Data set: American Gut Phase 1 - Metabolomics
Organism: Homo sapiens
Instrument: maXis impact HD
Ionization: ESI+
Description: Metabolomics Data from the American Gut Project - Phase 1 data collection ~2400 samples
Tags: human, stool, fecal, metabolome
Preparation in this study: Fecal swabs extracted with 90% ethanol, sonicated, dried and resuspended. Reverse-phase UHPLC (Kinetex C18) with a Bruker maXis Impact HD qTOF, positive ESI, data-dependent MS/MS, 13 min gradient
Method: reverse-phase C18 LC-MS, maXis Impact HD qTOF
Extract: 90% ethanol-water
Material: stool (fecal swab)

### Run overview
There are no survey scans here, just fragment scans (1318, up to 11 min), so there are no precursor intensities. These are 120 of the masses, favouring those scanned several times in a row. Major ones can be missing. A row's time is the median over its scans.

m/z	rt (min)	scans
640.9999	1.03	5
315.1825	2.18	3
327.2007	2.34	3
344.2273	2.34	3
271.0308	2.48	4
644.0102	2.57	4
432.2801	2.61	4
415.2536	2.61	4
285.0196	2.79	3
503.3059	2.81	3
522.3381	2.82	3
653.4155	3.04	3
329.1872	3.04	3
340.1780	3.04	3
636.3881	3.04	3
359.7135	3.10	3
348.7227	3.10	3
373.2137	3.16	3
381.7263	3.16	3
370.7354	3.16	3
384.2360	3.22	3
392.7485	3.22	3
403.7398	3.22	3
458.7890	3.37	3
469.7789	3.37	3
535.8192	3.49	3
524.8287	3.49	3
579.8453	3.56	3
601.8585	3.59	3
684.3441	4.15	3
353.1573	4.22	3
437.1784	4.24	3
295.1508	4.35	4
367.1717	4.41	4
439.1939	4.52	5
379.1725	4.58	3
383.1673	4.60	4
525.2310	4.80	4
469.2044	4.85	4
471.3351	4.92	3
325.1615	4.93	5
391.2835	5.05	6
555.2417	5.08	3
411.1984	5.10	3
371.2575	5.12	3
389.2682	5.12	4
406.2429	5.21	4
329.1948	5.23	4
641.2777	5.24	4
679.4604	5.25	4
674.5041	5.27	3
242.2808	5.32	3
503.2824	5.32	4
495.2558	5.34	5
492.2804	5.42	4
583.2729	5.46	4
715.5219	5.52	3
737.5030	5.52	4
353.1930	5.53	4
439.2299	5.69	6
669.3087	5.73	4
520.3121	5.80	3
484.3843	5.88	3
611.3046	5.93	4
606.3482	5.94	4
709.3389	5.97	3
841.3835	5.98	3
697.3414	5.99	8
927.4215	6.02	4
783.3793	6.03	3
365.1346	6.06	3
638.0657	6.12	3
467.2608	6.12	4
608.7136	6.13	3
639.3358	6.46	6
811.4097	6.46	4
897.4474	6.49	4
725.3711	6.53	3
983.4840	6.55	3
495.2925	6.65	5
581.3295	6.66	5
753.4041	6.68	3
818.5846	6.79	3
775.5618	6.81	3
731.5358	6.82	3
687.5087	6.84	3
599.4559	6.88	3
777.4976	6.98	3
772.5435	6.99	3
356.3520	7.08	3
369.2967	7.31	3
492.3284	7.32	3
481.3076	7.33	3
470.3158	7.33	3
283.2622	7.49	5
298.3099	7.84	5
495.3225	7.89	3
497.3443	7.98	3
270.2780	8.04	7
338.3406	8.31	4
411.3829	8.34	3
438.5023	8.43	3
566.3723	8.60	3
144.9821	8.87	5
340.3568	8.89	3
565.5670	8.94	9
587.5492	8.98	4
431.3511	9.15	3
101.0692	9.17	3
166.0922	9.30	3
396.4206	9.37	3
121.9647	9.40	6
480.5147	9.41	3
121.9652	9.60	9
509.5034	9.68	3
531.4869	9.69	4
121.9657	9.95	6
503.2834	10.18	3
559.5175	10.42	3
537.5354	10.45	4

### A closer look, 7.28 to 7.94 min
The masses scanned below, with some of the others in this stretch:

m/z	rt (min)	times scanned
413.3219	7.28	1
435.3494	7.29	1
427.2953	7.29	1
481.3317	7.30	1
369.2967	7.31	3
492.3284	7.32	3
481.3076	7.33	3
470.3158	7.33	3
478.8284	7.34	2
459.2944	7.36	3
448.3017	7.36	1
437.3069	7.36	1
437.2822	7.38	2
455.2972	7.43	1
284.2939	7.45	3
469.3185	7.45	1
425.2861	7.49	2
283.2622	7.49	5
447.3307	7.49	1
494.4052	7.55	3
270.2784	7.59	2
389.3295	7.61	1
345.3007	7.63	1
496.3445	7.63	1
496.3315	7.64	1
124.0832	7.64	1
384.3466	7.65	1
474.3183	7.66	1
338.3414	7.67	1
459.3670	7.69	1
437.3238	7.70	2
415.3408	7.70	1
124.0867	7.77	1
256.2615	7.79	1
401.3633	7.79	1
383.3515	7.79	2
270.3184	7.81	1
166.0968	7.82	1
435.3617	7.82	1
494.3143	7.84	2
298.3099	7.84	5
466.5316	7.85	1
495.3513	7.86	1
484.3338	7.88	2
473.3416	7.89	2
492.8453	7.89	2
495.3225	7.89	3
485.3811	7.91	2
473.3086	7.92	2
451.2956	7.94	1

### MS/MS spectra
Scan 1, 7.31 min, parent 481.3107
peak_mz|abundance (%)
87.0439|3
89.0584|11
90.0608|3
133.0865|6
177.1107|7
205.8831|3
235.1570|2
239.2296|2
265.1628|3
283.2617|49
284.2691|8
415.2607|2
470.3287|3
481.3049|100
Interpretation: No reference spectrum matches. No confident formula. Small ions: 133.0865 C6H13O3+, 87.0439 C4H7O2+.

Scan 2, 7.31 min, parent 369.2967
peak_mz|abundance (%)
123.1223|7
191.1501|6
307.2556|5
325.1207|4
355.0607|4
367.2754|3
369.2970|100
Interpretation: Ion formula probably C20H42NaO4+. This ion alone may not settle the call.

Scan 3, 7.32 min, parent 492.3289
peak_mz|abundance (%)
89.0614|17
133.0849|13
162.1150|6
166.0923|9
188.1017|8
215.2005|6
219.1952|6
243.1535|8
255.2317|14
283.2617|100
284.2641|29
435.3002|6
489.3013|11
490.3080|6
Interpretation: Ion formula probably C28H46NO6+. A better scan would help confirm this. Confidence 0.71.
Assigned peaks: m/z 215.2005 C13H27O2+; m/z 219.1952 C12H27O3+; m/z 255.2317 C16H31O2+; m/z 283.2617 C18H35O2+

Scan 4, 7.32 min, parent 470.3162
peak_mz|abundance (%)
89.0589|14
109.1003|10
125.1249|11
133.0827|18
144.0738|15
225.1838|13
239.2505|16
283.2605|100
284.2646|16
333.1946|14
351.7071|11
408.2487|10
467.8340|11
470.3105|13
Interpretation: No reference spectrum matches. No confident formula. Small ions: 109.1003 C8H13+, 89.0589 C4H9O2+.

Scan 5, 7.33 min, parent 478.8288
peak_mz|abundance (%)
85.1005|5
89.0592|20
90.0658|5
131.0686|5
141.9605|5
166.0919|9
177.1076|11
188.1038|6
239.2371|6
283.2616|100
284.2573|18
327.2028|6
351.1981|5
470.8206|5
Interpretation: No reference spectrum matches. No confident formula. Small ions: 89.0592 C4H9O2+, 85.1005 C6H13+. Possible markers: 89.0592 (polyethylene glycol unit).

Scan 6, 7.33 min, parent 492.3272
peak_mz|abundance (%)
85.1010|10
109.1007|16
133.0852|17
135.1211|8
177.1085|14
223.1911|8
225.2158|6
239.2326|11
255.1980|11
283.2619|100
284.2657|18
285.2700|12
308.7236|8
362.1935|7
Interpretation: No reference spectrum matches. No confident formula. Small ions: 109.1007 C8H13+, 85.1010 C6H13+.

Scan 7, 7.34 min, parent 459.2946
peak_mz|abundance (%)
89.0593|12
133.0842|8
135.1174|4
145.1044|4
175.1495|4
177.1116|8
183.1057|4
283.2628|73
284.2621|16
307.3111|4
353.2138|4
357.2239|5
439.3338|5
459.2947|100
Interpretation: Ion formula probably C24H43O8+. A better scan would help confirm this. Confidence 0.67.
Assigned peaks: m/z 89.0593 C4H9O2+; m/z 135.1174 C10H15+; m/z 177.1116 C8H17O4+; m/z 283.2628 C18H35O2+; m/z 459.2947 C24H43O8+ precursor

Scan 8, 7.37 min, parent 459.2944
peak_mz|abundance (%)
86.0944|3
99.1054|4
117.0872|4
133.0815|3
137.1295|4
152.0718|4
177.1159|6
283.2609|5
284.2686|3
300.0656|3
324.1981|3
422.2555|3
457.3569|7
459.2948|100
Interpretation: Ion formula probably C24H43O8+. A better scan would help confirm this.

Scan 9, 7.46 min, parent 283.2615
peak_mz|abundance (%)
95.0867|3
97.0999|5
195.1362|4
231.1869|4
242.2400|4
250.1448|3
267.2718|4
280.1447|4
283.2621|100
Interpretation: Ion formula probably C18H35O2+. A better scan would help confirm this.

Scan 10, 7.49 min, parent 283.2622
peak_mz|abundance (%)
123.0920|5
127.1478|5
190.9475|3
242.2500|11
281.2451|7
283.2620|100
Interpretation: Ion formula C18H35O2+; adduct and structure open. A better scan would help confirm this.

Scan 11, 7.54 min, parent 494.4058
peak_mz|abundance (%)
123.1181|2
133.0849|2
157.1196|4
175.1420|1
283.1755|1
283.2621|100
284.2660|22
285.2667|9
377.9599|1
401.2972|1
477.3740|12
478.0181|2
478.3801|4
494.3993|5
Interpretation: Ion formula C26H56NO7+; adduct and structure open. Much of the strong signal is not assigned to this ion.

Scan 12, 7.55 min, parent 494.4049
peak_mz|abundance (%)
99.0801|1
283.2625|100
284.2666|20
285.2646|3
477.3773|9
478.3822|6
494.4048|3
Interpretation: Ion formula C26H56NO7+; adduct and structure open. Much of the strong signal is not assigned to this ion.

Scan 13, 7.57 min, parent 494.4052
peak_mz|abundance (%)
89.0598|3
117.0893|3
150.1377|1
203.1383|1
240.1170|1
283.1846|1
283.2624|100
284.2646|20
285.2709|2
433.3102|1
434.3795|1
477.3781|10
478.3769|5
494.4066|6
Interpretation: Ion formula C26H56NO7+; adduct and structure open. Much of the strong signal is not assigned to this ion.

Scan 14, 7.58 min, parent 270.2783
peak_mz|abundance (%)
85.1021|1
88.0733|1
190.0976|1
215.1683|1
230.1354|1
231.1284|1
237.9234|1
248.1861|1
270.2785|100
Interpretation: Ion formula C17H36NO+; adduct and structure open. A better scan would help confirm this.

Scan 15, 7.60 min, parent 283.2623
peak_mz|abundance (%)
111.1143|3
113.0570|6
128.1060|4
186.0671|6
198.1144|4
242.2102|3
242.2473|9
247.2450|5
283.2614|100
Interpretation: Ion formula probably C18H35O2+. A better scan would help confirm this.

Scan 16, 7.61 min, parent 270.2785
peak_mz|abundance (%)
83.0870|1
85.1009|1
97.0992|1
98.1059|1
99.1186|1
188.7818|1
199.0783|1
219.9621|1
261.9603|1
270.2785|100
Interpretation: Ion formula probably C17H36NO+.

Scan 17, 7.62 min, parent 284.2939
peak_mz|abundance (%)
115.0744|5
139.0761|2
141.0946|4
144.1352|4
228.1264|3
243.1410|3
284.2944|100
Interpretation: Ion formula probably C18H38NO+.

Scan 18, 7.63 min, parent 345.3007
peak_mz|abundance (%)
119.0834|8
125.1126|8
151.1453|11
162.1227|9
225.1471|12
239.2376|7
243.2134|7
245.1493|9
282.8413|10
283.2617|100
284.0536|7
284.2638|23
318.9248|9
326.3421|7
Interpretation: Ion formula probably C20H41O4+. Confidence 0.84.
Assigned peaks: m/z 239.2376 C16H31O+; m/z 283.2617 C18H35O2+ (C2H6O2 lost)
Ranked candidates for C20H40O4 [M+H]+: 0.28 2-(2-hydroxyethoxy)ethyl hexadecanoate, CCCCCCCCCCCCCCCC(=O)OCCOCCO; 0.06 2-(2-hydroxyethoxy)ethyl 2-hexyldecanoate, CCCCCCCCC(CCCCCC)C(=O)OCCOCCO; 0.05 14-(1-hydroxyethoxy)-3,3,14-trimethylpentadecanoic acid, CC(O)OC(C)(C)CCCCCCCCCCC(C)(C)CC(=O)O; 0.05 methyl 18-(hydroxymethoxy)octadecanoate, COC(=O)CCCCCCCCCCCCCCCCCOCO; 0.04 2-hydroxyethyl 8-hydroxyoctadecanoate, CCCCCCCCCCC(O)CCCCCCC(=O)OCCO; 0.52 not listed

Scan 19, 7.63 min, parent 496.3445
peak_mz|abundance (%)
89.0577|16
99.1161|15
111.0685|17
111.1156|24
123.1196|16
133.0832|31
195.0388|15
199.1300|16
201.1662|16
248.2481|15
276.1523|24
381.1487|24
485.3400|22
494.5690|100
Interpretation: Ion formula probably C28H50NO4S+.

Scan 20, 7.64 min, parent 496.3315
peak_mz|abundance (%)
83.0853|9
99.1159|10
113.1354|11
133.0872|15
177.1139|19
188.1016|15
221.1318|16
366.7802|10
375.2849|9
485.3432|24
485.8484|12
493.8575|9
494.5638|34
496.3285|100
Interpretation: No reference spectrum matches. No confident formula. Small ions: 99.1159 C7H15+, 83.0853 C6H11+.

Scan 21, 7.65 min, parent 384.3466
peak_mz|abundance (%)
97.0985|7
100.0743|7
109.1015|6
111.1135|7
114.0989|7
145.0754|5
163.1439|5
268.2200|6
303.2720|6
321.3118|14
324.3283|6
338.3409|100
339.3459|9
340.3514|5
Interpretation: Likely formula C23H45NO3 ([M+H]+, ion C23H46NO3+). Confidence 0.77.
Assigned peaks: m/z 109.1015 C8H13+; m/z 338.3409 C22H44NO+ (CH2O2 lost)

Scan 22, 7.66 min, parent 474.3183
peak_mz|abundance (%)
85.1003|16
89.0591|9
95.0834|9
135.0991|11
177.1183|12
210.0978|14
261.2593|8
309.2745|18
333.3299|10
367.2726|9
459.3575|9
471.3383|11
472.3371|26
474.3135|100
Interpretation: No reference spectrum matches. No confident formula. Small ions: 89.0591 C4H9O2+, 85.1003 C6H13+. Possible markers: 89.0591 (polyethylene glycol unit).

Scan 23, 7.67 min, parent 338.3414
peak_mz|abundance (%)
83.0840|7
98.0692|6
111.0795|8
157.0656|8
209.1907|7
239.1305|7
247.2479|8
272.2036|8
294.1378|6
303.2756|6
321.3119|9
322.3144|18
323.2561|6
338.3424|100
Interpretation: Ion formula C22H44NO+; adduct and structure open. A better scan would help confirm this.

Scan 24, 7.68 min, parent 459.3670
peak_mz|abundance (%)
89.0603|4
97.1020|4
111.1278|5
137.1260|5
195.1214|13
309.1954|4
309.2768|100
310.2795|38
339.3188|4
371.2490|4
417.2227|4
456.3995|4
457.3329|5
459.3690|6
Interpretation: Likely formula C26H50O6 ([M+H]+, ion C26H51O6+). A better scan would help confirm this. Confidence 0.77.
Assigned peaks: m/z 97.1020 C7H13+; m/z 195.1214 C8H19O5+; m/z 309.2768 C20H37O2+; m/z 459.3690 C26H51O6+ precursor

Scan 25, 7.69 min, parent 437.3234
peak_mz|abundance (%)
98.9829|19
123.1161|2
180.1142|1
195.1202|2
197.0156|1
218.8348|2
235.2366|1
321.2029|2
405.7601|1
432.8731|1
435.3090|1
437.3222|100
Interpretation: Ion formula probably C24H46NaO5+. This ion alone may not settle the call.

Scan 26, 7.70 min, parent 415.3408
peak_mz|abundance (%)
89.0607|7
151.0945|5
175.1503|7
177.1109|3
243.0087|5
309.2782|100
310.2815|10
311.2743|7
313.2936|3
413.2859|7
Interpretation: Tentatively 2-[2-(2-hydroxyethoxy)ethoxy]ethyl (Z)-octadec-9-enoate, CCCCCCCCC=CCCCCCCCC(=O)OCCOCCOCCO or a related isomer (C24H46O5, [M+H]+). A better scan would help confirm this. Confidence 0.55.
Assigned peaks: m/z 309.2782 C20H37O2+; m/z 311.2743 C23H35+

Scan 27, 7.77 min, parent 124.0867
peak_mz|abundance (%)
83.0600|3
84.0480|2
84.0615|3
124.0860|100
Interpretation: Ion formula C6H10N3+; adduct and structure open.

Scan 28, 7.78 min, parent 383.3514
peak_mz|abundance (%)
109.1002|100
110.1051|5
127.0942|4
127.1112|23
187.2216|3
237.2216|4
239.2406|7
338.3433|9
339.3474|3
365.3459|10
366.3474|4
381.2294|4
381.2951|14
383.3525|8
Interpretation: Ion formula C24H47O3+; adduct and structure open. A better scan would help confirm this. Confidence 0.95.
Assigned peaks: m/z 109.1002 C8H13+; m/z 127.1112 C8H15O+; m/z 383.3525 C24H47O3+ precursor

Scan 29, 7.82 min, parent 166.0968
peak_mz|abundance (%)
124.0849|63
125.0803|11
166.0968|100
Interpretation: Ion formula probably C8H12N3O+. A better scan would help confirm this.

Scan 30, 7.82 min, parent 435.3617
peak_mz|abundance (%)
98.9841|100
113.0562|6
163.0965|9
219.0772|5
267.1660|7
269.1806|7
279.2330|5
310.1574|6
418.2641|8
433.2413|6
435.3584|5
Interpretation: Tentatively Tris(2-ethylhexyl)phosphate, CCCCC(CC)COP(=O)(OCC(CC)CCCC)OCC(CC)CCCC or a related isomer (C24H51O4P, [M+H]+). A better scan would help confirm this. Confidence 0.55.
Assigned peaks: m/z 98.9841 H4O4P+; m/z 435.3584 C24H52O4P+ precursor
Ranked candidates for C24H51O4P [M+H]+: 0.31 Tris(2-ethylhexyl)phosphate, CCCCC(CC)COP(=O)(OCC(CC)CCCC)OCC(CC)CCCC; 0.07 didodecyl hydrogen phosphate, CCCCCCCCCCCCOP(=O)(O)OCCCCCCCCCCCC; 0.05 trioctyl phosphate, CCCCCCCCOP(=O)(OCCCCCCCC)OCCCCCCCC; 0.57 not listed

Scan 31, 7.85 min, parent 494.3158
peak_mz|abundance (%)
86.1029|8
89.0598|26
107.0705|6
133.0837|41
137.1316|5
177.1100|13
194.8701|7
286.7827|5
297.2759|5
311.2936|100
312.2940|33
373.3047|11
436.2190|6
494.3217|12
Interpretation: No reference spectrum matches. No confident formula. Small ions: 107.0705 C4H11O3+, 89.0598 C4H9O2+. Possible markers: 89.0598 (polyethylene glycol unit).

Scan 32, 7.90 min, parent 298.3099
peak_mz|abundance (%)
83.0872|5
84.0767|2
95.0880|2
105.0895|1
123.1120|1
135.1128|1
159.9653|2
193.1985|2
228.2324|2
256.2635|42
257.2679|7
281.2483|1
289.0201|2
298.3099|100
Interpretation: Likely formula C19H39NO ([M+H]+, ion C19H40NO+). A better scan would help confirm this. Confidence 0.86.
Assigned peaks: m/z 256.2635 C16H34NO+ (C3H6 lost); m/z 298.3099 C19H40NO+ precursor

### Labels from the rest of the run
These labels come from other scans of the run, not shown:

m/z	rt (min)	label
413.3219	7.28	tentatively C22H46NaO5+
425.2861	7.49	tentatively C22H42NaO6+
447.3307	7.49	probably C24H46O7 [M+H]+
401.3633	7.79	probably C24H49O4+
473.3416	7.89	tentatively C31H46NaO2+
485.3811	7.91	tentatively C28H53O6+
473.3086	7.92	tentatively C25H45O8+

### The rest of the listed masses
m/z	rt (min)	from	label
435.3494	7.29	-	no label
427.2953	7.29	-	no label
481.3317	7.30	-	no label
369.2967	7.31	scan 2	tentatively C20H42NaO4+
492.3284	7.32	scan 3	tentatively C28H46NO6+
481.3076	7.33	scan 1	no label
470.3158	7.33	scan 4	no label
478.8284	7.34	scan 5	no label
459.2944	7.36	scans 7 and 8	tentatively C24H43O8+
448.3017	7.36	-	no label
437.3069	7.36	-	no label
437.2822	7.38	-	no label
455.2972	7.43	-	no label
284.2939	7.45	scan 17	tentatively C18H38NO+
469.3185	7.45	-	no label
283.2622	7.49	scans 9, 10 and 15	tentatively C18H35O2+
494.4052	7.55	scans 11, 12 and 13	probably C26H56NO7+ (the spectrum may be mixed)
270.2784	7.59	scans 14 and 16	probably C17H36NO+
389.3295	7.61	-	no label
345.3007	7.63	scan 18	tentatively C20H41O4+
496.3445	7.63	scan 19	tentatively C28H50NO4S+
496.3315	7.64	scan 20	no label
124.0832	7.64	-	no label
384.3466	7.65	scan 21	probably C23H45NO3 [M+H]+
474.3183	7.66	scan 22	no label
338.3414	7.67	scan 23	probably C22H44NO+
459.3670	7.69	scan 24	probably C26H50O6 [M+H]+
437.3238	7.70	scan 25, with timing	probably [M+Na]+ of the molecule that gives 415.3408 (C24H46O5), usually a lab contaminant
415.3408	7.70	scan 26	tentatively 2-[2-(2-hydroxyethoxy)ethoxy]ethyl (Z)-octadec-9-enoate or an isomer, C24H46O5 [M+H]+, usually a lab contaminant
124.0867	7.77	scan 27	probably C6H10N3+
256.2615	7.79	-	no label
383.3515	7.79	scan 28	probably C24H47O3+
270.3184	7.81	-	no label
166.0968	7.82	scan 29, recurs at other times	tentatively C8H12N3O+ (perhaps background, or a peak's tail)
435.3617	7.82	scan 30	tentatively Tris(2-ethylhexyl)phosphate or an isomer, C24H51O4P [M+H]+, usually a lab contaminant
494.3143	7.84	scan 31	no label
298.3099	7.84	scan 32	probably C19H39NO [M+H]+
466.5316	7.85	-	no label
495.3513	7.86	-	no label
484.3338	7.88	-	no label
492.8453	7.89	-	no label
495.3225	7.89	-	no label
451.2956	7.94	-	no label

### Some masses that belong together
- At 7.70 min, 2 masses probably come from one molecule, tentatively 2-[2-(2-hydroxyethoxy)ethoxy]ethyl (Z)-octadec-9-enoate or an isomer (C24H46O5), usually a lab contaminant: 415.3408 [M+H]+ and 437.3238 [M+Na]+.